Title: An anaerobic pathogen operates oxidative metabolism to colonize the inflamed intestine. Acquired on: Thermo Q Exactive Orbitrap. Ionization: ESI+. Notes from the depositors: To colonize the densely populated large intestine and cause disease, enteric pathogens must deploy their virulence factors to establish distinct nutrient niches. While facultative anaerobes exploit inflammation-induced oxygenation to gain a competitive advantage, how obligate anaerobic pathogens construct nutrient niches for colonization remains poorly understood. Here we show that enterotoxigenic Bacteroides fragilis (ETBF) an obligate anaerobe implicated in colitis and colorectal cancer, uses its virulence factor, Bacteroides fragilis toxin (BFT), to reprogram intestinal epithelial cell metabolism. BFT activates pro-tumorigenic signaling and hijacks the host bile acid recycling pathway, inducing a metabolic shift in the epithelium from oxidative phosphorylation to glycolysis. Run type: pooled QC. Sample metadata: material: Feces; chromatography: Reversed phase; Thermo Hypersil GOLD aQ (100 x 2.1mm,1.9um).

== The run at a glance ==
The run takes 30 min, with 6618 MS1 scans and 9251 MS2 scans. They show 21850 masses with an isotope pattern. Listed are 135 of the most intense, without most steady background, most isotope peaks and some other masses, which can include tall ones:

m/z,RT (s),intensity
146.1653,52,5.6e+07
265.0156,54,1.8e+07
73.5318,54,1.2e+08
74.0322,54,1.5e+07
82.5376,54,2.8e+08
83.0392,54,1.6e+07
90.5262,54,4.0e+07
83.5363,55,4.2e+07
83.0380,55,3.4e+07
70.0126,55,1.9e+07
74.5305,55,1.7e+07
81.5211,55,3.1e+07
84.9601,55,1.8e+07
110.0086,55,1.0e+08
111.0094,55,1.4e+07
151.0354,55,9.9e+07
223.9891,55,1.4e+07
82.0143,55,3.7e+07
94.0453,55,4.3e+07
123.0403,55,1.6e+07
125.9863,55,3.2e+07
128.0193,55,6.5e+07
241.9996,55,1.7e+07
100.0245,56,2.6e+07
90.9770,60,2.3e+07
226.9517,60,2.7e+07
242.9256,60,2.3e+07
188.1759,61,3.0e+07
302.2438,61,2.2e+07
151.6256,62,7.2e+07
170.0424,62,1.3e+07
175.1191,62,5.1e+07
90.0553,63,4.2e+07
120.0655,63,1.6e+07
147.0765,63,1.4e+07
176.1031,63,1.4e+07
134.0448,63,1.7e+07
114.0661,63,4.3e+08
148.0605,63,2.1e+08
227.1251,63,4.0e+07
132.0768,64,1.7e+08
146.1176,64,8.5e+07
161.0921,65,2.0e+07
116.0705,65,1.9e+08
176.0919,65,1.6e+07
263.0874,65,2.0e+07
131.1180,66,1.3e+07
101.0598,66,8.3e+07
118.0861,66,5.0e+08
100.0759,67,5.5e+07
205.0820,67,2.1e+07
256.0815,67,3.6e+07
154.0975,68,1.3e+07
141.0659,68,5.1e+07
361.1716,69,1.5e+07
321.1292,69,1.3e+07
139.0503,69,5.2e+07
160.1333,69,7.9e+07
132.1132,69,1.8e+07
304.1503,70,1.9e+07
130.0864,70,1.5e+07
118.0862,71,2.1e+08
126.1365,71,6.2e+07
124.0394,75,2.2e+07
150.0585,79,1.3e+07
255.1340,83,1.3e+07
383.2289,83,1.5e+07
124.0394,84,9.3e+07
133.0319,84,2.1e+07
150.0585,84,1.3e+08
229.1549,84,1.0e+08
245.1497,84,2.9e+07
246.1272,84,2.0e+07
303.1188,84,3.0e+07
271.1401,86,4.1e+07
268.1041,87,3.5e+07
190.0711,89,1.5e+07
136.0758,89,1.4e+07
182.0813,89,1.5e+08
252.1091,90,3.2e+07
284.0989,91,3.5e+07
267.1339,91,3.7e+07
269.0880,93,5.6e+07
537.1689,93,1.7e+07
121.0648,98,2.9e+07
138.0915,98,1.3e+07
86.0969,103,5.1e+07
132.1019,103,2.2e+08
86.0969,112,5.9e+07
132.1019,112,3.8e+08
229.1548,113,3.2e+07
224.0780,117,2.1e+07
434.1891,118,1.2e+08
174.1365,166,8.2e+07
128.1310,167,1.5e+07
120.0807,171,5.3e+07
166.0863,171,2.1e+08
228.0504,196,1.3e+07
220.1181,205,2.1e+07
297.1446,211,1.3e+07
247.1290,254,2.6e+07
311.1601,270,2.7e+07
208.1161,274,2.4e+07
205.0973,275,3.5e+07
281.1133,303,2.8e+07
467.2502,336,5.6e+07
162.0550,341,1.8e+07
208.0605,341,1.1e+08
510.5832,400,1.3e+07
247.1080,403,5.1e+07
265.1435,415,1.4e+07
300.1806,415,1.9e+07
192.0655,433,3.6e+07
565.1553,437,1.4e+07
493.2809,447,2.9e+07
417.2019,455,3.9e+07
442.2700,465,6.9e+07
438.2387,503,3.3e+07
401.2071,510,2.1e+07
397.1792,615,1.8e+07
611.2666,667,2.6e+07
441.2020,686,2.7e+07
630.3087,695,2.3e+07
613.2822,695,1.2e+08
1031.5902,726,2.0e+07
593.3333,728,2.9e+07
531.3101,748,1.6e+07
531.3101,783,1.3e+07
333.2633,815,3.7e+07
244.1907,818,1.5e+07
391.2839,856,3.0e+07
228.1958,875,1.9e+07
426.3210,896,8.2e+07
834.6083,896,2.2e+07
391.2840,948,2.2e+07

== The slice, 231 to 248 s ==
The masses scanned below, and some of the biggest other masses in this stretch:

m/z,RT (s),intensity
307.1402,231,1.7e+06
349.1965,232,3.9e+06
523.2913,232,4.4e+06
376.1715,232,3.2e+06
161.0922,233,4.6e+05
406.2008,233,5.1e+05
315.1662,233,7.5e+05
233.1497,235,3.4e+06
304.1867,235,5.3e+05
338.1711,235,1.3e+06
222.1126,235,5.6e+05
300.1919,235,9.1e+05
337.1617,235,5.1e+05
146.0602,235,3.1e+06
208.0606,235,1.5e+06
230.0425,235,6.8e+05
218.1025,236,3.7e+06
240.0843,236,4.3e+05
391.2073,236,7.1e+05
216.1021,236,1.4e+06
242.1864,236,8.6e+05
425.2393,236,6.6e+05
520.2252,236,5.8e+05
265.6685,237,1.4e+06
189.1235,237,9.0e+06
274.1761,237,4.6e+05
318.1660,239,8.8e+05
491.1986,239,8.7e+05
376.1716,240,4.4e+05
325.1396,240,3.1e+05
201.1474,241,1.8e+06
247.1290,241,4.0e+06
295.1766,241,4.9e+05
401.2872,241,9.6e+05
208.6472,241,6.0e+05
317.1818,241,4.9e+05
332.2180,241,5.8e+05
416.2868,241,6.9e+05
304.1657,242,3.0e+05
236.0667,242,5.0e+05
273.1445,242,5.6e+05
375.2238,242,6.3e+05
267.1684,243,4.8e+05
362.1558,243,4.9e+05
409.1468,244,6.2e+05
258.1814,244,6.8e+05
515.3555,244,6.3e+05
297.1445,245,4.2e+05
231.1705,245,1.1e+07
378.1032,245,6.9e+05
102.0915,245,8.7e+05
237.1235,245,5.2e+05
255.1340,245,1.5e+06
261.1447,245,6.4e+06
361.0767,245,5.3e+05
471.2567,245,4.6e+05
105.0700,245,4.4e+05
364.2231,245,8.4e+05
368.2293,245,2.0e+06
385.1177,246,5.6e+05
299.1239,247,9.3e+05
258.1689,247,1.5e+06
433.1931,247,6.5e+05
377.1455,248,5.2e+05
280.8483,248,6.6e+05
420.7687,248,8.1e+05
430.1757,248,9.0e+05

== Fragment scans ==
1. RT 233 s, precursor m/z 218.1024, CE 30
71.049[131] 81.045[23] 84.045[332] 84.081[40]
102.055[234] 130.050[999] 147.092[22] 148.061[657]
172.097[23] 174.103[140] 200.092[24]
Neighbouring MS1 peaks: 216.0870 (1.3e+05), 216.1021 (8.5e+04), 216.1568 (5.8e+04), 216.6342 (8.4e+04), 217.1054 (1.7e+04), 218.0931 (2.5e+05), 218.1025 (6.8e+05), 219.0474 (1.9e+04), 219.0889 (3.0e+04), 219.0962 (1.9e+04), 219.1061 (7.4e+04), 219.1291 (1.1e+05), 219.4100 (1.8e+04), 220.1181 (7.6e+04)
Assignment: [M+H]+ of C9H15NO5; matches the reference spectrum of C(=O)(O)CCC(NC(=O)CCC)C(=O)O.
Peak assignments: 71.049 = C4H7O+ (loss of C5H9NO4) | 84.045 = C4H6NO+ (loss of C5H10O4) | 102.055 = C4H8NO2+ (loss of C5H8O3) | 130.050 = C5H8NO3+ (loss of C4H8O2) | 148.061 = C5H10NO4+ (loss of C4H6O)

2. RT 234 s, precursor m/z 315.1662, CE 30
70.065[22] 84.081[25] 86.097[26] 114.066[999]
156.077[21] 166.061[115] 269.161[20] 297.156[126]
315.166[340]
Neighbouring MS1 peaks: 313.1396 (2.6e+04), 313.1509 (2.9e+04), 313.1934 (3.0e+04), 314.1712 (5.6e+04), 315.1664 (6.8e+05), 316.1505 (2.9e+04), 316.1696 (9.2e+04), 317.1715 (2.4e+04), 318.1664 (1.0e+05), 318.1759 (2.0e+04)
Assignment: Likely formula C13H22N4O5 ([M+H]+, ion C13H23N4O5+).
Peak assignments: 114.066 = C4H8N3O+ | 166.061 = C7H8N3O2+ (loss of C6H15NO3) | 297.156 = C13H21N4O4+ (loss of H2O) | 315.166 = C13H23N4O5+ precursor

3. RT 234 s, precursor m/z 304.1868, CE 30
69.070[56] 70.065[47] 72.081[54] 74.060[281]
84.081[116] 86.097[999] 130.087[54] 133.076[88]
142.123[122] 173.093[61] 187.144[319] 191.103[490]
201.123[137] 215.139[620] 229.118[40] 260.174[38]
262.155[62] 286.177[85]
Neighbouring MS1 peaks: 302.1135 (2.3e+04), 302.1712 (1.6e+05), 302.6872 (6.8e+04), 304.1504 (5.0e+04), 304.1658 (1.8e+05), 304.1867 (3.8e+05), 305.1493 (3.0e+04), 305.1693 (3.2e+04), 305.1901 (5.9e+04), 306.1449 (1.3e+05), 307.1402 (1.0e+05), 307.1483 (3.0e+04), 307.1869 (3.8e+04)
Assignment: Likely formula C13H25N3O5 ([M+H]+, ion C13H26N3O5+). Class: Polypeptides.
Peak assignments: 69.070 = C5H9+ | 70.065 = C4H8N+ | 72.081 = C4H10N+ | 74.060 = C3H8NO+ | 84.081 = C5H10N+ | 86.097 = C5H12N+ | 130.087 = C6H12NO2+ (loss of C7H14N2O3) | 133.076 = C8H9N2+ | 142.123 = C8H16NO+ (loss of C5H10N2O4) | 173.093 = C7H13N2O3+ (loss of C6H13NO2) | 187.144 = C9H19N2O2+ (loss of C4H7NO3) | 191.103 = C7H15N2O4+ (loss of C6H11NO) | 201.123 = C9H17N2O3+ (loss of C4H9NO2) | 215.139 = C10H19N2O3+ (loss of C3H7NO2) | 286.177 = C13H24N3O4+ (loss of H2O)
Structure candidates for C13H25N3O5 [M+H]+, most likely first: Ile-Thr-Ala, CCC(C)C(N)C(=O)NC(C(=O)NC(C)C(=O)O)C(C)O: 45% | Leu-Thr-Ala, CC(C)CC(N)C(=O)NC(C(=O)NC(C)C(=O)O)C(C)O: 6% | none of these: 49%

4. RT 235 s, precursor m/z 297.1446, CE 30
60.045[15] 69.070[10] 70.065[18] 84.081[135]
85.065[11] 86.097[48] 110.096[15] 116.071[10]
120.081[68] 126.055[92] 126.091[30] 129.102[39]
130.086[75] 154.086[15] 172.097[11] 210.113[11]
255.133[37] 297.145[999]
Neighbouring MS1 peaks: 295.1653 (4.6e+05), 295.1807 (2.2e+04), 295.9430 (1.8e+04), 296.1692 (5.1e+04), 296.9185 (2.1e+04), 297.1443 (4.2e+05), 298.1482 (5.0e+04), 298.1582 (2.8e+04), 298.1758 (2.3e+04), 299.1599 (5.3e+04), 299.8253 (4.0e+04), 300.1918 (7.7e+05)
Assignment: Likely formula C14H20N2O5 ([M+H]+, ion C14H21N2O5+). Class: Carboxylic acids and derivatives.
Peak assignments: 60.045 = C2H6NO+ | 69.070 = C5H9+ | 70.065 = C4H8N+ | 84.081 = C5H10N+ | 85.065 = C5H9O+ | 86.097 = C5H12N+ | 110.096 = C7H12N+ (loss of C7H9NO5) | 116.071 = C5H10NO2+ (loss of C9H11NO3) | 120.081 = C8H10N+ (loss of C6H11NO5) | 126.055 = C6H8NO2+ (loss of C8H13NO3) | 126.091 = C7H12NO+ (loss of C7H9NO4) | 129.102 = C6H13N2O+ (loss of C8H8O4) | 130.086 = C6H12NO2+ (loss of C8H9NO3) | 154.086 = C8H12NO2+ (loss of C6H9NO3) | 172.097 = C8H14NO3+ (loss of C6H7NO2) | 210.113 = C11H16NO3+ (loss of C3H5NO2) | 255.133 = C12H19N2O4+ (loss of C2H2O) | 297.145 = C14H21N2O5+ precursor
Structure candidates, most likely first: CC(=O)NC(CCCCn1cc(O)c(=O)cc1C)C(=O)O as [M+H]+ (in silico): 7% | CC(=O)NC(CCCC[n+]1cc(O)cc(CO)c1)C(=O)O as [M]+: 4% | CC(=O)NC(CCCCn1ccc(=O)c(O)c1C)C(=O)O as [M+H]+ (in silico): 4% | none of these: 85%

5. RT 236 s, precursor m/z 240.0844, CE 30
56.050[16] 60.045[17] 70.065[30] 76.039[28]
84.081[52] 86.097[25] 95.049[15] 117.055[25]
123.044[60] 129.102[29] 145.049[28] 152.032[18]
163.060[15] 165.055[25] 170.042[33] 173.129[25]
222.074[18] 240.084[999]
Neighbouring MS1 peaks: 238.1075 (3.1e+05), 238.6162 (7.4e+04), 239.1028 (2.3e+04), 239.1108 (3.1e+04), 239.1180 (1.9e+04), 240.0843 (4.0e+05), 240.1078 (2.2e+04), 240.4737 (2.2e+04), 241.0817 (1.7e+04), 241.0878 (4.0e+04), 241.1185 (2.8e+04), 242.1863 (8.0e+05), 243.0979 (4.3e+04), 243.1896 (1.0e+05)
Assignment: Elutes with scan 1, and together they fit one molecule, C9H15NO5, as [M+H]+ there and [M+Na]+ here. Without that clue: [M+Na]+ of C9H15NO5; probably 2-(butanoylamino)pentanedioic acid, CCCC(=O)NC(CCC(=O)O)C(=O)O or a near isomer. Class: Carboxylic acids and derivatives.
Peak assignments: 56.050 = C3H6N+ (loss of C6H9NaO5) | 60.045 = C2H6NO+ (loss of C7H9NaO4) | 70.065 = C4H8N+ (loss of C5H7NaO5) | 76.039 = C2H6NO2+ (loss of C7H9NaO3) | 84.081 = C5H10N+ (loss of C4H5NaO5) | 86.097 = C5H12N+ (loss of C4H3NaO5) | 95.049 = C6H7O+ (loss of C3H8NNaO4) | 117.055 = C5H9O3+ (loss of C4H6NNaO2) | 123.044 = C7H7O2+ | 145.049 = C6H9O4+ (loss of C3H6NNaO) | 152.032 = C5H7NNaO3+ (loss of C4H8O2) | 163.060 = C6H11O5+ (loss of C3H4NNa) | 165.055 = C9H9O3+ | 170.042 = C5H9NNaO4+ (loss of C4H6O) | 222.074 = C9H13NNaO4+ (loss of H2O) | 240.084 = C9H15NNaO5+ precursor
Structure candidates for C9H15NO5 [M+Na]+, most likely first: 2-(butanoylamino)pentanedioic acid, CCCC(=O)NC(CCC(=O)O)C(=O)O: 33% | none of these: 67%

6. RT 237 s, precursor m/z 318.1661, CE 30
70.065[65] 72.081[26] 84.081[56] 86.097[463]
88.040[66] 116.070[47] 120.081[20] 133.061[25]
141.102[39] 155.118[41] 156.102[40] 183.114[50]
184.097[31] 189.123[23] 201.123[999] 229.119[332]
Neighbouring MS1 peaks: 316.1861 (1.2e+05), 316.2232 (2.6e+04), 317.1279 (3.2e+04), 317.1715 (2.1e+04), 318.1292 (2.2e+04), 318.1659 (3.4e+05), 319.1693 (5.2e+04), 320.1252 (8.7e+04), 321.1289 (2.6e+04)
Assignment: Likely formula C13H23N3O6 ([M+H]+, ion C13H24N3O6+).
Peak assignments: 70.065 = C4H8N+ | 84.081 = C5H10N+ | 86.097 = C5H12N+ | 88.040 = C3H6NO2+ | 116.070 = C5H10NO2+ | 155.118 = C8H15N2O+ (loss of C5H9NO5) | 156.102 = C8H14NO2+ (loss of C5H10N2O4) | 183.114 = C9H15N2O2+ (loss of C4H9NO4) | 201.123 = C9H17N2O3+ (loss of C4H7NO3) | 229.119 = C10H17N2O4+ (loss of C3H7NO2)

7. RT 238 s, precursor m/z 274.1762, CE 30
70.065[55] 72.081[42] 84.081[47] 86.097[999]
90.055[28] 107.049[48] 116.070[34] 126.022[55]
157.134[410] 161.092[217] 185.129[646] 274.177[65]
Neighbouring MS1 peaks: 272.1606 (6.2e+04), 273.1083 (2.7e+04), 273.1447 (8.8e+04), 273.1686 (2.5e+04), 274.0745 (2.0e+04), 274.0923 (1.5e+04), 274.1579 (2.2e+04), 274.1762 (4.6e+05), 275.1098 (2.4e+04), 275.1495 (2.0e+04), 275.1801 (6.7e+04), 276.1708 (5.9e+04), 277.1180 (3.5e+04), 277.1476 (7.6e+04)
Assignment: Likely formula C12H23N3O4 ([M+H]+, ion C12H24N3O4+). Class: Polypeptides.
Peak assignments: 70.065 = C4H8N+ | 72.081 = C4H10N+ | 84.081 = C5H10N+ (loss of C7H14N2O4) | 86.097 = C5H12N+ (loss of C7H12N2O4) | 107.049 = C7H7O+ | 157.134 = C8H17N2O+ (loss of C4H7NO3) | 161.092 = C6H13N2O3+ (loss of C6H11NO) | 185.129 = C9H17N2O2+ (loss of C3H7NO2) | 274.177 = C12H24N3O4+ precursor
Structure candidates for C12H23N3O4 [M+H]+, most likely first: Ile-Ala-Ala, CCC(C)C(N)C(=O)NC(C)C(=O)NC(C)C(=O)O: 15% | Leu-Ala-Ala, CC(C)CC(N)C(=O)NC(C)C(=O)NC(C)C(=O)O: 11% | none of these: 74%

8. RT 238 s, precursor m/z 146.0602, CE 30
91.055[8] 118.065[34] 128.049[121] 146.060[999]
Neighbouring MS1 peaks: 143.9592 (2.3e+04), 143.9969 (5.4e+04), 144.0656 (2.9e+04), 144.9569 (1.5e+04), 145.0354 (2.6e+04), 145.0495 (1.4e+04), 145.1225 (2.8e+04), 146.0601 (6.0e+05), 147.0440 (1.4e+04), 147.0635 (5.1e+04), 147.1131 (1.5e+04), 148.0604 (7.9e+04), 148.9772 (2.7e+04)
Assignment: Ion formula C9H8NO+; adduct and structure open.
Peak assignments: 91.055 = C7H7+ (loss of C2HNO) | 118.065 = C8H8N+ (loss of CO) | 128.049 = C9H6N+ (loss of H2O) | 146.060 = C9H8NO+ precursor

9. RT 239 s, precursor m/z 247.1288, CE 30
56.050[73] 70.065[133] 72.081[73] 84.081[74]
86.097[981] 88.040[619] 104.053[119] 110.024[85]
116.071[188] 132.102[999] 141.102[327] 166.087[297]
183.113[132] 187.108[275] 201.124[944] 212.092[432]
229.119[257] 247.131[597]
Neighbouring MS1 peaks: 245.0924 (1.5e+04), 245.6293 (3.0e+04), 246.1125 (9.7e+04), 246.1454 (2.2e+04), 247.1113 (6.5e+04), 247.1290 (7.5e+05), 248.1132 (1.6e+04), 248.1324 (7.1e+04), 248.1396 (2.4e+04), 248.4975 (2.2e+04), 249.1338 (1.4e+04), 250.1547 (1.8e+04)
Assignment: Level 2: aspartylleucine | C10H18N2O5 | [M+H]+ | CC(C)CC(NC(=O)C(N)CC(=O)O)C(=O)O Isomers are not excluded.
Peak assignments: 56.050 = C3H6N+ (loss of C7H13NO5) | 70.065 = C4H8N+ (loss of C6H11NO5) | 72.081 = C4H10N+ (loss of C6H9NO5) | 84.081 = C5H10N+ (loss of C5H9NO5) | 86.097 = C5H12N+ (loss of C5H7NO5) | 88.040 = C3H6NO2+ (loss of C7H13NO3) | 110.024 = C5H4NO2+ | 116.071 = C5H10NO2+ (loss of C5H9NO3) | 132.102 = C6H14NO2+ (loss of C4H5NO3) | 141.102 = C7H13N2O+ (loss of C3H6O4) | 166.087 = C9H12NO2+ | 183.113 = C9H15N2O2+ (loss of CH2O2 + H2O) | 187.108 = C8H15N2O3+ (loss of C2H4O2) | 201.124 = C9H17N2O3+ (loss of CH2O2) | 212.092 = C10H14NO4+ (loss of H2O + NH3) | 229.119 = C10H17N2O4+ (loss of H2O) | 247.131 = C10H19N2O5+ precursor

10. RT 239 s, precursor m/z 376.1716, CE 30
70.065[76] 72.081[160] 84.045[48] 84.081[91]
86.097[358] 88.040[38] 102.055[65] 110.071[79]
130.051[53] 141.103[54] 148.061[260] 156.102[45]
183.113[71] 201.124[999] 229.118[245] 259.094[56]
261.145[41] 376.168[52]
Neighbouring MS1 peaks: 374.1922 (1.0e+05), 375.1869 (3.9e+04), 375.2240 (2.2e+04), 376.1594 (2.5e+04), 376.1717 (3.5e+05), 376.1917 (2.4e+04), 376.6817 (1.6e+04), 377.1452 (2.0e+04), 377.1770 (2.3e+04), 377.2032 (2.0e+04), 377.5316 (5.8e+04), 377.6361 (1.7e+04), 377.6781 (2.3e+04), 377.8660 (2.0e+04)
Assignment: Likely formula C15H25N3O8 ([M+H]+, ion C15H26N3O8+).
Peak assignments: 70.065 = C4H8N+ | 72.081 = C4H10N+ | 84.045 = C4H6NO+ | 84.081 = C5H10N+ | 86.097 = C5H12N+ | 102.055 = C4H8NO2+ | 110.071 = C5H8N3+ | 130.051 = C5H8NO3+ | 141.103 = C7H13N2O+ | 148.061 = C5H10NO4+ | 156.102 = C8H14NO2+ | 183.113 = C9H15N2O2+ (loss of C6H11NO6) | 201.124 = C9H17N2O3+ (loss of C6H9NO5) | 229.118 = C10H17N2O4+ (loss of C5H9NO4) | 259.094 = C10H15N2O6+ (loss of C5H11NO2) | 261.145 = C11H21N2O5+ (loss of C4H5NO3) | 376.168 = C15H26N3O8+ precursor
Structure candidates for C15H25N3O8 [M+H]+, most likely first: Asp-Ile-Glu, CCC(C)C(NC(=O)C(N)CC(=O)O)C(=O)NC(CCC(=O)O)C(=O)O: 7% | Asp-Leu-Glu, CC(C)CC(NC(=O)C(N)CC(=O)O)C(=O)NC(CCC(=O)O)C(=O)O: 5% | none of these: 88%

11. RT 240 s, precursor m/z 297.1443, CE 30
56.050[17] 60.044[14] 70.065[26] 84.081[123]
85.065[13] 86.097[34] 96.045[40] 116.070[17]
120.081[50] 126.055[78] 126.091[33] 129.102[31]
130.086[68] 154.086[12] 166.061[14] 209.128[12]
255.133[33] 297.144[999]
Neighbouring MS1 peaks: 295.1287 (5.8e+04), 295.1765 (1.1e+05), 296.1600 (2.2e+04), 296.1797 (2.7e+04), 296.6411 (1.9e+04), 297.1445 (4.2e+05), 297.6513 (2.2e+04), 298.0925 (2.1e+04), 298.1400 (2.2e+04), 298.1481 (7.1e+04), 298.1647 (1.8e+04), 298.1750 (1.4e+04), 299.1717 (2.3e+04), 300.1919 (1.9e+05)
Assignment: Likely formula C14H20N2O5 ([M+H]+, ion C14H21N2O5+). Class: Carboxylic acids and derivatives.
Peak assignments: 56.050 = C3H6N+ | 60.044 = C2H6NO+ | 70.065 = C4H8N+ | 84.081 = C5H10N+ | 85.065 = C5H9O+ | 86.097 = C5H12N+ | 96.045 = C5H6NO+ | 116.070 = C5H10NO2+ (loss of C9H11NO3) | 120.081 = C8H10N+ (loss of C6H11NO5) | 126.055 = C6H8NO2+ (loss of C8H13NO3) | 126.091 = C7H12NO+ (loss of C7H9NO4) | 129.102 = C6H13N2O+ (loss of C8H8O4) | 130.086 = C6H12NO2+ (loss of C8H9NO3) | 154.086 = C8H12NO2+ (loss of C6H9NO3) | 209.128 = C11H17N2O2+ (loss of C3H4O3) | 255.133 = C12H19N2O4+ (loss of C2H2O) | 297.144 = C14H21N2O5+ precursor
Structure candidates, most likely first: CC(=O)NC(CCCCn1ccc(=O)c(O)c1C)C(=O)O as [M+H]+ (in silico): 7% | CC(=O)NC(CCCC[n+]1cc(O)cc(CO)c1)C(=O)O as [M]+: 6% | CC(=O)NC(CCCCn1cc(O)c(=O)cc1C)C(=O)O as [M+H]+ (in silico): 5% | none of these: 82%

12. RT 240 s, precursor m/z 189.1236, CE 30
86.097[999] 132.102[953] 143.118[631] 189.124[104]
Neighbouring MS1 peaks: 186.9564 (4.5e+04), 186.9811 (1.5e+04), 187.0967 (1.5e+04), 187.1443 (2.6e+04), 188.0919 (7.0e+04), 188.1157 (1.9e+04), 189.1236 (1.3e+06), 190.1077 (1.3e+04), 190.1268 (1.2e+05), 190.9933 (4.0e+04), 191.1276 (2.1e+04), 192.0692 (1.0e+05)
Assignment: Likely formula C8H16N2O3 ([M+H]+, ion C8H17N2O3+).
Peak assignments: 86.097 = C5H12N+ (loss of C3H5NO3) | 132.102 = C6H14NO2+ (loss of C2H3NO) | 143.118 = C7H15N2O+ (loss of CH2O2) | 189.124 = C8H17N2O3+ precursor
Structure candidates for C8H16N2O3 [M+H]+, most likely first: Gly-Ile, CCC(C)C(NC(=O)CN)C(=O)O: 16% | Gly-Leu, CC(C)CC(NC(=O)CN)C(=O)O: 12% | none of these: 72%

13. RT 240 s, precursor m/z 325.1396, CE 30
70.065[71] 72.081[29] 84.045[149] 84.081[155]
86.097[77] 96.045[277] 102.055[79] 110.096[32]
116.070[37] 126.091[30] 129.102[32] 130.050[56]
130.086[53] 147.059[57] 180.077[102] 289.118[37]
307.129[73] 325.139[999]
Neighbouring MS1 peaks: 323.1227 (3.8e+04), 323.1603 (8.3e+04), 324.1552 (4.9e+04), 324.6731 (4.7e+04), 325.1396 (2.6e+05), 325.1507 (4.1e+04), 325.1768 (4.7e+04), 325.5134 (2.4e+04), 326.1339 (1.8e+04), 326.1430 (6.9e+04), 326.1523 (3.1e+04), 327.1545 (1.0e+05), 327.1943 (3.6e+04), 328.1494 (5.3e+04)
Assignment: Best ion formula, uncertain: C15H21N2O6+.
Peak assignments: 70.065 = C4H8N+ | 72.081 = C4H10N+ | 84.045 = C4H6NO+ | 84.081 = C5H10N+ | 86.097 = C5H12N+ | 96.045 = C5H6NO+ | 102.055 = C4H8NO2+ | 110.096 = C7H12N+ | 116.070 = C5H10NO2+ | 126.091 = C7H12NO+ (loss of C8H9NO5) | 129.102 = C6H13N2O+ (loss of C9H8O5) | 130.050 = C5H8NO3+ (loss of C10H13NO3) | 130.086 = C6H12NO2+ (loss of C9H9NO4) | 289.118 = C15H17N2O4+ (loss of 2 H2O) | 307.129 = C15H19N2O5+ (loss of H2O) | 325.139 = C15H21N2O6+ precursor

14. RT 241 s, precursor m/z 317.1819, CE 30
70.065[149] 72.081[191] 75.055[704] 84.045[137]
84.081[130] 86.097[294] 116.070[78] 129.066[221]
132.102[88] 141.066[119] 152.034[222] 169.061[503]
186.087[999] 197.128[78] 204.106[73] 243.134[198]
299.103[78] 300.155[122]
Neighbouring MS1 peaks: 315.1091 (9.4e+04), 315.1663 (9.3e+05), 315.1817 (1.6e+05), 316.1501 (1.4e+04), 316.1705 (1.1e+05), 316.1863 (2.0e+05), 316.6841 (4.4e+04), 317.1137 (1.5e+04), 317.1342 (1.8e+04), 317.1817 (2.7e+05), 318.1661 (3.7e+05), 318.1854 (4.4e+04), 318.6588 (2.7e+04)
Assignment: Likely formula C13H24N4O5 ([M+H]+, ion C13H25N4O5+). Class: Carboxylic acids and derivatives.
Peak assignments: 70.065 = C4H8N+ | 72.081 = C4H10N+ | 75.055 = C2H7N2O+ | 84.045 = C4H6NO+ | 84.081 = C5H10N+ | 86.097 = C5H12N+ | 116.070 = C5H10NO2+ | 129.066 = C5H9N2O2+ (loss of C8H16N2O3) | 132.102 = C6H14NO2+ (loss of C7H11N3O3) | 141.066 = C6H9N2O2+ (loss of C7H16N2O3) | 152.034 = C7H6NO3+ | 169.061 = C7H9N2O3+ (loss of C6H16N2O2) | 186.087 = C7H12N3O3+ (loss of C6H13NO2) | 197.128 = C10H17N2O2+ (loss of C3H8N2O3) | 243.134 = C11H19N2O4+ (loss of C2H6N2O) | 300.155 = C13H22N3O5+ (loss of NH3)
Structure candidates for C13H24N4O5 [M+H]+, most likely first: Gly-Gln-Leu, CC(C)CC(NC(=O)C(CCC(N)=O)NC(=O)CN)C(=O)O: 24% | Gly-Gln-Ile, CCC(C)C(NC(=O)C(CCC(N)=O)NC(=O)CN)C(=O)O: 4% | none of these: 72%

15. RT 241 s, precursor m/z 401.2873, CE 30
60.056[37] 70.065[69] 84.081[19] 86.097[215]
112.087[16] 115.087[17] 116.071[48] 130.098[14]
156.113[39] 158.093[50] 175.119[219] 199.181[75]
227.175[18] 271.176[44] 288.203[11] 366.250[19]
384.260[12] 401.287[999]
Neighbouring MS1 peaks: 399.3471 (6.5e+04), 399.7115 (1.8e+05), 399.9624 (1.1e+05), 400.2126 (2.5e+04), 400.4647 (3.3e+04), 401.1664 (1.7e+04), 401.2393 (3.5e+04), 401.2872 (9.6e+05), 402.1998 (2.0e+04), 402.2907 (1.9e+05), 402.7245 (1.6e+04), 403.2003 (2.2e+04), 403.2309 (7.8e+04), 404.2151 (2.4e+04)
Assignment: [M+H]+ of C18H36N6O4: isoleucylleucylarginine, CCC(C)C(N)C(=O)NC(CC(C)C)C(=O)NC(CCCN=C(N)N)C(=O)O, or an isomer much like it.
Peak assignments: 70.065 = C4H8N+ | 84.081 = C5H10N+ | 86.097 = C5H12N+ | 112.087 = C5H10N3+ | 115.087 = C5H11N2O+ | 116.071 = C5H10NO2+ | 130.098 = C5H12N3O+ | 156.113 = C7H14N3O+ | 158.093 = C6H12N3O2+ | 175.119 = C6H15N4O2+ | 199.181 = C11H23N2O+ | 227.175 = C12H23N2O2+ (loss of C6H14N4O2) | 271.176 = C12H23N4O3+ (loss of C6H14N2O) | 288.203 = C12H26N5O3+ (loss of C6H11NO) | 366.250 = C18H32N5O3+ (loss of H2O + NH3) | 384.260 = C18H34N5O4+ (loss of NH3) | 401.287 = C18H37N6O4+ precursor

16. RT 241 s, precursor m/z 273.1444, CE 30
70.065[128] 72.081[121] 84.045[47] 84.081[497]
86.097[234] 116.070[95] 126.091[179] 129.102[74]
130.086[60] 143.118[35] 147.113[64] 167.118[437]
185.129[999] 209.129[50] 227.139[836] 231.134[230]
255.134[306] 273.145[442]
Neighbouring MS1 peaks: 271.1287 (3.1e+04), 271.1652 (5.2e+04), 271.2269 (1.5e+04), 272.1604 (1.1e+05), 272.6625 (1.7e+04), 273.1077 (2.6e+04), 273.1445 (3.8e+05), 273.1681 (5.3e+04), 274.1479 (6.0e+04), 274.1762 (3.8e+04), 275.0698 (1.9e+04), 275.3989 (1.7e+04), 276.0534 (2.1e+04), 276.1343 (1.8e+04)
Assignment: Likely formula C12H20N2O5 ([M+H]+, ion C12H21N2O5+). Class: Carboxylic acids and derivatives.
Peak assignments: 70.065 = C4H8N+ | 72.081 = C4H10N+ | 84.045 = C4H6NO+ (loss of C8H15NO4) | 84.081 = C5H10N+ (loss of C7H11NO5) | 86.097 = C5H12N+ (loss of C7H9NO5) | 116.070 = C5H10NO2+ (loss of C7H11NO3) | 126.091 = C7H12NO+ (loss of C5H9NO4) | 129.102 = C6H13N2O+ (loss of C6H8O4) | 130.086 = C6H12NO2+ (loss of C6H9NO3) | 147.113 = C6H15N2O2+ (loss of C6H6O3) | 167.118 = C9H15N2O+ (loss of C3H6O4) | 185.129 = C9H17N2O2+ (loss of C3H4O3) | 209.129 = C11H17N2O2+ (loss of CH2O2 + H2O) | 227.139 = C11H19N2O3+ (loss of CH2O2) | 231.134 = C10H19N2O4+ (loss of C2H2O) | 255.134 = C12H19N2O4+ (loss of H2O) | 273.145 = C12H21N2O5+ precursor
Structure candidates for C12H20N2O5 [M+H]+, most likely first: 2-acetamido-6-(4-hydroxy-2-oxopyrrolidin-1-yl)hexanoic acid, CC(=O)NC(CCCCN1CC(O)CC1=O)C(=O)O: 50% | none of these: 50%

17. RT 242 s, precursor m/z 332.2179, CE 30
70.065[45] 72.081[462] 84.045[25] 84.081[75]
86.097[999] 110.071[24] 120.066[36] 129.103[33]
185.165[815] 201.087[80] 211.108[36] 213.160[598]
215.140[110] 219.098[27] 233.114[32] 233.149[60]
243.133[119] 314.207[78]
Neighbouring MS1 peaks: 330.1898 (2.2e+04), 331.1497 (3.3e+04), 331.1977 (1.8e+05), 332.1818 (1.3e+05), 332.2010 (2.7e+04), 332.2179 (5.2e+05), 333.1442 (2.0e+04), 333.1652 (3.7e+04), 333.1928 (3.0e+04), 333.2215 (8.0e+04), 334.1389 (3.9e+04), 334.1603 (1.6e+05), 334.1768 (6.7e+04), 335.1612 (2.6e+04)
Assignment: Likely formula C15H29N3O5 ([M+H]+, ion C15H30N3O5+).
Peak assignments: 70.065 = C4H8N+ | 72.081 = C4H10N+ | 84.081 = C5H10N+ | 86.097 = C5H12N+ | 185.165 = C10H21N2O+ (loss of C5H9NO4) | 201.087 = C8H13N2O4+ (loss of C7H17NO) | 213.160 = C11H21N2O2+ (loss of C4H9NO3) | 215.140 = C10H19N2O3+ (loss of C5H11NO2) | 233.149 = C10H21N2O4+ (loss of C5H9NO) | 243.133 = C11H19N2O4+ (loss of C4H11NO) | 314.207 = C15H28N3O4+ (loss of H2O)
Structure candidates for C15H29N3O5 [M+H]+, most likely first: Leu-Val-Thr, CC(C)CC(N)C(=O)NC(C(=O)NC(C(=O)O)C(C)O)C(C)C: 9% | Ile-Val-Thr, CCC(C)C(N)C(=O)NC(C(=O)NC(C(=O)O)C(C)O)C(C)C: 3% | none of these: 88%

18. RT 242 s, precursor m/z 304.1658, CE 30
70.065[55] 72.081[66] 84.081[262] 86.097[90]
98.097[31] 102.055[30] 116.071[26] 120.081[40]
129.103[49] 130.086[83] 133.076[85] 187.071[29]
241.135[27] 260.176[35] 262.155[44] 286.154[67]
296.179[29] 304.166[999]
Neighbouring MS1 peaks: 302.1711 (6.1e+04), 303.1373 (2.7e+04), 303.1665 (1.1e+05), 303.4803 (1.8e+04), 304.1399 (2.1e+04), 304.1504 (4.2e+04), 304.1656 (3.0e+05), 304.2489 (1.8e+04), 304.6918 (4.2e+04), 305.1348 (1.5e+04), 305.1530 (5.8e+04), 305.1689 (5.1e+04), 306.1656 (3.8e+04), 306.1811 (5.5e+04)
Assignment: Best ion formula, uncertain: C16H22N3O3+.
Peak assignments: 70.065 = C4H8N+ | 72.081 = C4H10N+ | 84.081 = C5H10N+ | 86.097 = C5H12N+ | 98.097 = C6H12N+ | 102.055 = C4H8NO2+ | 116.071 = C5H10NO2+ (loss of C11H12N2O) | 120.081 = C8H10N+ (loss of C8H12N2O3) | 129.103 = C6H13N2O+ (loss of C10H9NO2) | 130.086 = C6H12NO2+ (loss of C10H10N2O) | 133.076 = C8H9N2+ (loss of C8H13NO3) | 241.135 = C15H17N2O+ (loss of CH5NO2) | 260.176 = C15H22N3O+ (loss of CO2) | 262.155 = C14H20N3O2+ (loss of C2H2O) | 286.154 = C16H20N3O2+ (loss of H2O) | 304.166 = C16H22N3O3+ precursor

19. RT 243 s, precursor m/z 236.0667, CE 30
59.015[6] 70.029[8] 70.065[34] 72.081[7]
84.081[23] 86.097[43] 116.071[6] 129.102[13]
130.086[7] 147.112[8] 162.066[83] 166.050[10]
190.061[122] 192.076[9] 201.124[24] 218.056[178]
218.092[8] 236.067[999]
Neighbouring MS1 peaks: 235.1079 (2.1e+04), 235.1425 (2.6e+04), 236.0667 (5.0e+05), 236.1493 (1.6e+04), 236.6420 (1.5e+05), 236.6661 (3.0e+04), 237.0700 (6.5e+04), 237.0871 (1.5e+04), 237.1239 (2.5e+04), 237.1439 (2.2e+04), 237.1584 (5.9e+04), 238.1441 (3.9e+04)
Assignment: Ion formula C10H10N3O4+; adduct and structure open. May be an in-source fragment.
Peak assignments: 70.029 = C3H4NO+ (loss of C7H6N2O3) | 162.066 = C8H8N3O+ (loss of C2H2O3) | 166.050 = C8H8NO3+ (loss of C2H2N2O) | 190.061 = C9H8N3O2+ (loss of CH2O2) | 192.076 = C9H10N3O2+ (loss of CO2) | 218.056 = C10H8N3O3+ (loss of H2O) | 236.067 = C10H10N3O4+ precursor

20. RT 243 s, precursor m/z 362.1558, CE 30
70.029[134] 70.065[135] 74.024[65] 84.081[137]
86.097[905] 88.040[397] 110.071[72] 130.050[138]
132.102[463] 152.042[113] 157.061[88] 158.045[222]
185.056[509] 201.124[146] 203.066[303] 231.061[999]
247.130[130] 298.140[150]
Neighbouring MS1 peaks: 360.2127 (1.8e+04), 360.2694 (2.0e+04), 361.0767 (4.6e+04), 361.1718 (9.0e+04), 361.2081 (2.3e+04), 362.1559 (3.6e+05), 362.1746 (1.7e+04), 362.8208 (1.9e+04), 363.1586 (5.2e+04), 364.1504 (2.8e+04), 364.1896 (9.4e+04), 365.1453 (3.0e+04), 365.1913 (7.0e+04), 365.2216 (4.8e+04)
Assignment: Likely formula C14H23N3O8 ([M+H]+, ion C14H24N3O8+). Class: Polypeptides.
Peak assignments: 70.029 = C3H4NO+ | 70.065 = C4H8N+ | 74.024 = C2H4NO2+ | 84.081 = C5H10N+ | 86.097 = C5H12N+ | 88.040 = C3H6NO2+ | 110.071 = C5H8N3+ | 130.050 = C5H8NO3+ | 132.102 = C6H14NO2+ | 157.061 = C6H9N2O3+ | 158.045 = C6H8NO4+ | 185.056 = C7H9N2O4+ (loss of C7H15NO4) | 201.124 = C9H17N2O3+ (loss of C5H7NO5) | 203.066 = C7H11N2O5+ (loss of C7H13NO3) | 231.061 = C8H11N2O6+ (loss of C6H13NO2) | 247.130 = C10H19N2O5+ (loss of C4H5NO3) | 298.140 = C13H20N3O5+ (loss of CH2O2 + H2O)
Structure candidates for C14H23N3O8 [M+H]+, most likely first: Asp-Asp-Leu, CC(C)CC(NC(=O)C(CC(=O)O)NC(=O)C(N)CC(=O)O)C(=O)O: 7% | Asp-Asp-Ile, CCC(C)C(NC(=O)C(CC(=O)O)NC(=O)C(N)CC(=O)O)C(=O)O: 7% | none of these: 86%

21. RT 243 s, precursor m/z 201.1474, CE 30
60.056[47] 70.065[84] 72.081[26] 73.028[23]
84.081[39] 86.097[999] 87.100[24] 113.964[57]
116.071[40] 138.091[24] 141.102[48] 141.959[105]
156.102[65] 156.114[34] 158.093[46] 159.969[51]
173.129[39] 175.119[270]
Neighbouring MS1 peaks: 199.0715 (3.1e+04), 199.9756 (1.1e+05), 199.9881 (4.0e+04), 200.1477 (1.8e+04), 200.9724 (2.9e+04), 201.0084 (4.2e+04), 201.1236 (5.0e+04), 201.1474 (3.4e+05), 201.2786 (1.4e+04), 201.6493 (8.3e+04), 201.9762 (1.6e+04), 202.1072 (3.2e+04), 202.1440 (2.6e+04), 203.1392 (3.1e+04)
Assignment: Fragments with one fitting formula: 156.102 C8H14NO2+. Formula: undetermined. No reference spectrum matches.

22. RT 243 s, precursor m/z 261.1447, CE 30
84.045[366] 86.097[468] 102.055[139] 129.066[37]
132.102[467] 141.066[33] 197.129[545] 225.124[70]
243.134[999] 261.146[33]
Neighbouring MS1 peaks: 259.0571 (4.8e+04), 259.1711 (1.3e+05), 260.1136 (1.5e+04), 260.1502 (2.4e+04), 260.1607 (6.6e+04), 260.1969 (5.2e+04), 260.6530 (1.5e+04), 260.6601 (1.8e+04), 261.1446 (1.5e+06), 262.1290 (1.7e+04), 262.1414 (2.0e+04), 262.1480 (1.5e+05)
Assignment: Likely formula C11H20N2O5 ([M+H]+, ion C11H21N2O5+). Class: Carboxylic acids and derivatives.
Peak assignments: 84.045 = C4H6NO+ (loss of C7H15NO4) | 86.097 = C5H12N+ (loss of C6H9NO5) | 102.055 = C4H8NO2+ (loss of C7H13NO3) | 132.102 = C6H14NO2+ (loss of C5H7NO3) | 197.129 = C10H17N2O2+ (loss of CH2O2 + H2O) | 225.124 = C11H17N2O3+ (loss of 2 H2O) | 243.134 = C11H19N2O4+ (loss of H2O) | 261.146 = C11H21N2O5+ precursor
Structure candidates for C11H20N2O5 [M+H]+, most likely first: glutamylisoleucine, CCC(C)C(NC(=O)C(N)CCC(=O)O)C(=O)O: 43% | Glu-Leu, CC(C)CC(NC(=O)C(N)CCC(=O)O)C(=O)O: 3% | gamma-Glu-Ile, CCC(C)C(NC(=O)CCC(N)C(=O)O)C(=O)O: 3% | none of these: 51%

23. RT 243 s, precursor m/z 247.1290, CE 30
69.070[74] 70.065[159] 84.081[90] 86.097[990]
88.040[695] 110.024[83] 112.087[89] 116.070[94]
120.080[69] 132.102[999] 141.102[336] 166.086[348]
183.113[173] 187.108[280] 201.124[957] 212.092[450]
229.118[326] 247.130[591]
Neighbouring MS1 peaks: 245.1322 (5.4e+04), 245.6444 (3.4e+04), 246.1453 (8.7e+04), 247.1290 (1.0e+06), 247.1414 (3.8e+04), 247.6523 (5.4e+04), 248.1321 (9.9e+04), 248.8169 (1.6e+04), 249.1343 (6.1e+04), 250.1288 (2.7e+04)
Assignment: Neutral formula C10H18N2O5 ([M+H]+); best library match aspartylleucine, SMILES CC(C)CC(NC(=O)C(N)CC(=O)O)C(=O)O. No standard was run, so an isomer is possible.
Peak assignments: 69.070 = C5H9+ (loss of C5H10N2O5) | 70.065 = C4H8N+ (loss of C6H11NO5) | 84.081 = C5H10N+ (loss of C5H9NO5) | 86.097 = C5H12N+ (loss of C5H7NO5) | 88.040 = C3H6NO2+ (loss of C7H13NO3) | 110.024 = C5H4NO2+ | 116.070 = C5H10NO2+ (loss of C5H9NO3) | 120.080 = C8H10N+ | 132.102 = C6H14NO2+ (loss of C4H5NO3) | 141.102 = C7H13N2O+ (loss of C3H6O4) | 166.086 = C9H12NO2+ | 183.113 = C9H15N2O2+ (loss of CH2O2 + H2O) | 187.108 = C8H15N2O3+ (loss of C2H4O2) | 201.124 = C9H17N2O3+ (loss of CH2O2) | 212.092 = C10H14NO4+ (loss of H2O + NH3) | 229.118 = C10H17N2O4+ (loss of H2O) | 247.130 = C10H19N2O5+ precursor

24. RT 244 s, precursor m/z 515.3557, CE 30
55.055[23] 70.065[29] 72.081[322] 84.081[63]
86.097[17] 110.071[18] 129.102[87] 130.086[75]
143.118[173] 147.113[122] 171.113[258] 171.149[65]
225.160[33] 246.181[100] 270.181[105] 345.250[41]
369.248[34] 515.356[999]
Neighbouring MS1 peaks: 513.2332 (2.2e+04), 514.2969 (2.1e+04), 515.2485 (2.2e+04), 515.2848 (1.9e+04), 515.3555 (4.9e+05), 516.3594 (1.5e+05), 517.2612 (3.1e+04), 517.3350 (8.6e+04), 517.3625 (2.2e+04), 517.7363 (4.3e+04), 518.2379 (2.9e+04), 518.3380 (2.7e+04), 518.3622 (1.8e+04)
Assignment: Likely formula C24H46N6O6 ([M+H]+, ion C24H47N6O6+). Class: Polypeptides.
Peak assignments: 55.055 = C4H7+ | 70.065 = C4H8N+ | 72.081 = C4H10N+ | 84.081 = C5H10N+ | 86.097 = C5H12N+ | 110.071 = C5H8N3+ | 129.102 = C6H13N2O+ | 130.086 = C6H12NO2+ | 143.118 = C7H15N2O+ | 147.113 = C6H15N2O2+ | 171.113 = C8H15N2O2+ | 171.149 = C9H19N2O+ | 225.160 = C12H21N2O2+ | 246.181 = C11H24N3O3+ | 270.181 = C13H24N3O3+ | 345.250 = C16H33N4O4+ (loss of C8H14N2O2) | 515.356 = C24H47N6O6+ precursor
Structure candidates for C24H46N6O6 [M+H]+, most likely first: CC(N)C(=O)NC(C(=O)NC(C(=O)NC(C(=O)NC(CCCCN)C(=O)O)C(C)C)C(C)C)C(C)C (in silico): 18% | none of these: 82%

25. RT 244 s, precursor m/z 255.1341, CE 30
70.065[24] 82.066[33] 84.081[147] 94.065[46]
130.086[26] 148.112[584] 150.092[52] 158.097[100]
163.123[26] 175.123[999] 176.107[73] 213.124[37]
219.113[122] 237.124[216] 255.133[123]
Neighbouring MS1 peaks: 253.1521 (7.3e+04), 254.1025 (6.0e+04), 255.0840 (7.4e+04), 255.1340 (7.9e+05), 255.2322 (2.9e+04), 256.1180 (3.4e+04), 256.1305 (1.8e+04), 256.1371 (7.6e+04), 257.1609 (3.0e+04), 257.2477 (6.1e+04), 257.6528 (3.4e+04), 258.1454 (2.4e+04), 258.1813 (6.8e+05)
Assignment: Ion formula C12H19N2O4+; adduct and structure open. Class: Carboxylic acids and derivatives.
Peak assignments: 84.081 = C5H10N+ (loss of C7H9NO4) | 94.065 = C6H8N+ (loss of C6H11NO4) | 148.112 = C10H14N+ (loss of C2H5NO4) | 150.092 = C9H12NO+ (loss of C3H7NO3) | 158.097 = C11H12N+ | 175.123 = C11H15N2+ (loss of CH4O4) | 176.107 = C11H14NO+ (loss of CH5NO3) | 219.113 = C12H15N2O2+ (loss of 2 H2O) | 237.124 = C12H17N2O3+ (loss of H2O) | 255.133 = C12H19N2O4+ precursor

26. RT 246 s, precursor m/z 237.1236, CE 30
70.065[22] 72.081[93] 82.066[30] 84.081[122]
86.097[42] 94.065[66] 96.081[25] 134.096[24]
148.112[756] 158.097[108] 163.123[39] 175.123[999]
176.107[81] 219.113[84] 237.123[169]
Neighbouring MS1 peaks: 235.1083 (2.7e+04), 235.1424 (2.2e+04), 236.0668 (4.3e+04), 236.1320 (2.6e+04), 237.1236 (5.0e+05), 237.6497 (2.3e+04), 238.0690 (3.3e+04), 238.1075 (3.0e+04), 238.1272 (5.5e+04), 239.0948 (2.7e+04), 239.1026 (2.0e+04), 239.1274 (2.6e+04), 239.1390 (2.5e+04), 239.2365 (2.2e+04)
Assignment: Appears at about the same time as scan 25, whose fragments include this mass, so it may be a piece formed before the scan. From this scan alone: Ion formula C12H17N2O3+; adduct and structure open.
Peak assignments: 72.081 = C4H10N+ (loss of C8H7NO3) | 84.081 = C5H10N+ (loss of C7H7NO3) | 86.097 = C5H12N+ (loss of C7H5NO3) | 94.065 = C6H8N+ (loss of C6H9NO3) | 148.112 = C10H14N+ (loss of C2H3NO3) | 158.097 = C11H12N+ (loss of CH5NO3) | 175.123 = C11H15N2+ (loss of CH2O3) | 176.107 = C11H14NO+ (loss of CH3NO2) | 219.113 = C12H15N2O2+ (loss of H2O) | 237.123 = C12H17N2O3+ precursor

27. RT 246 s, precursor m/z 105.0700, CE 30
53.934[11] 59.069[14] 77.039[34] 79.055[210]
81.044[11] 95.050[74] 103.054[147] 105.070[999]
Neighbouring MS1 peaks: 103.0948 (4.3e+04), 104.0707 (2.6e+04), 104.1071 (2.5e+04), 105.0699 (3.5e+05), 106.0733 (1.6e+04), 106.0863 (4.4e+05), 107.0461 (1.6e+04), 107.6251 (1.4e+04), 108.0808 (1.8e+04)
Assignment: Ion formula C8H9+; adduct and structure open. May be an in-source fragment.
Peak assignments: 77.039 = C6H5+ (loss of C2H4) | 79.055 = C6H7+ (loss of C2H2) | 105.070 = C8H9+ precursor

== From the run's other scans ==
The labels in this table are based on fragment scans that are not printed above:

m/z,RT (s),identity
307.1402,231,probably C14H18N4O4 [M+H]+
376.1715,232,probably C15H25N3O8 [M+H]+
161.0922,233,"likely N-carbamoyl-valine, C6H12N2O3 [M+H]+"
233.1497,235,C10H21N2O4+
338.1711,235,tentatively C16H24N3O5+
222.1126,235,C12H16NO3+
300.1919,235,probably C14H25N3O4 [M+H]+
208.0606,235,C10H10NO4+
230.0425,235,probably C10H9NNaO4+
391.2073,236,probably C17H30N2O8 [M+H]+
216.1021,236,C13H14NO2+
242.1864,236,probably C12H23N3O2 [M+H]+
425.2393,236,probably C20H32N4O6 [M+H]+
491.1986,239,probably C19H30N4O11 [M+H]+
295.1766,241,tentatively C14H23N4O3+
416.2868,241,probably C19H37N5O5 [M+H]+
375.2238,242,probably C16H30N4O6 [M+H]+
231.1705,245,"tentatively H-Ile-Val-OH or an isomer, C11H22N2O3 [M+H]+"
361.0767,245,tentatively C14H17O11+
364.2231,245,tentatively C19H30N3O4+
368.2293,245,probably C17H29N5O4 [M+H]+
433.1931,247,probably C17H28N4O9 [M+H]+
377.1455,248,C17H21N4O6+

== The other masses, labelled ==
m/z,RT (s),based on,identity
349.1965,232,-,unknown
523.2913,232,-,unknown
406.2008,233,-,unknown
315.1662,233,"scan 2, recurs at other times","probably C13H22N4O5 [M+H]+ (perhaps background, or a peak's tail)"
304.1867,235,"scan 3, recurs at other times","probably C13H25N3O5 [M+H]+ (perhaps background, or a peak's tail)"
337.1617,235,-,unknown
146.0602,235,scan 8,C9H8NO+
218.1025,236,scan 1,"putatively CCCC(=O)NC(CCC(=O)O)C(=O)O, C9H15NO5 [M+H]+"
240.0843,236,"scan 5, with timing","likely 2-(butanoylamino)pentanedioic acid or an isomer, C9H15NO5 [M+Na]+, though it may just be [M+Na]+ of the molecule that gives 218.1025 (putatively CCCC(=O)NC(CCC(=O)O)C(=O)O)"
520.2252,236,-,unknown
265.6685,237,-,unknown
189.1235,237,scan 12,probably C8H16N2O3 [M+H]+
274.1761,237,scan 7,probably C12H23N3O4 [M+H]+
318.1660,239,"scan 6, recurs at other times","probably C13H23N3O6 [M+H]+ (perhaps background, or a peak's tail)"
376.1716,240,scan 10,probably C15H25N3O8 [M+H]+
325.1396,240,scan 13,tentatively C15H21N2O6+
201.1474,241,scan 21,unknown
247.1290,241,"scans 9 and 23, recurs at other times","putatively aspartylleucine or an isomer, C10H18N2O5 [M+H]+ (perhaps background, or a peak's tail)"
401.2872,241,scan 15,"isoleucylleucylarginine or an isomer, C18H36N6O4 [M+H]+"
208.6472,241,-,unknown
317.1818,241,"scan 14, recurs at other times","probably C13H24N4O5 [M+H]+ (perhaps background, or a peak's tail)"
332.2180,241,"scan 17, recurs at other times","probably C15H29N3O5 [M+H]+ (perhaps background, or a peak's tail)"
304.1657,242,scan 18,tentatively C16H22N3O3+
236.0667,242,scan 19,C10H10N3O4+
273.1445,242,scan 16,probably C12H20N2O5 [M+H]+
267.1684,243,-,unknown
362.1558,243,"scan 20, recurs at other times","probably C14H23N3O8 [M+H]+ (perhaps background, or a peak's tail)"
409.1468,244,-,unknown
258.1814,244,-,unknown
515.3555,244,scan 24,probably C24H46N6O6 [M+H]+
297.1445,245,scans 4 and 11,probably C14H20N2O5 [M+H]+
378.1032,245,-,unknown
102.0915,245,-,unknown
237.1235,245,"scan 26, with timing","C12H17N2O3+, probably an in-source fragment of the molecule that gives 255.1340 (C12H19N2O4+)"
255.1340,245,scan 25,C12H19N2O4+
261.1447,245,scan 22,probably C11H20N2O5 [M+H]+
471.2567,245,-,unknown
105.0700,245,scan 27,C8H9+
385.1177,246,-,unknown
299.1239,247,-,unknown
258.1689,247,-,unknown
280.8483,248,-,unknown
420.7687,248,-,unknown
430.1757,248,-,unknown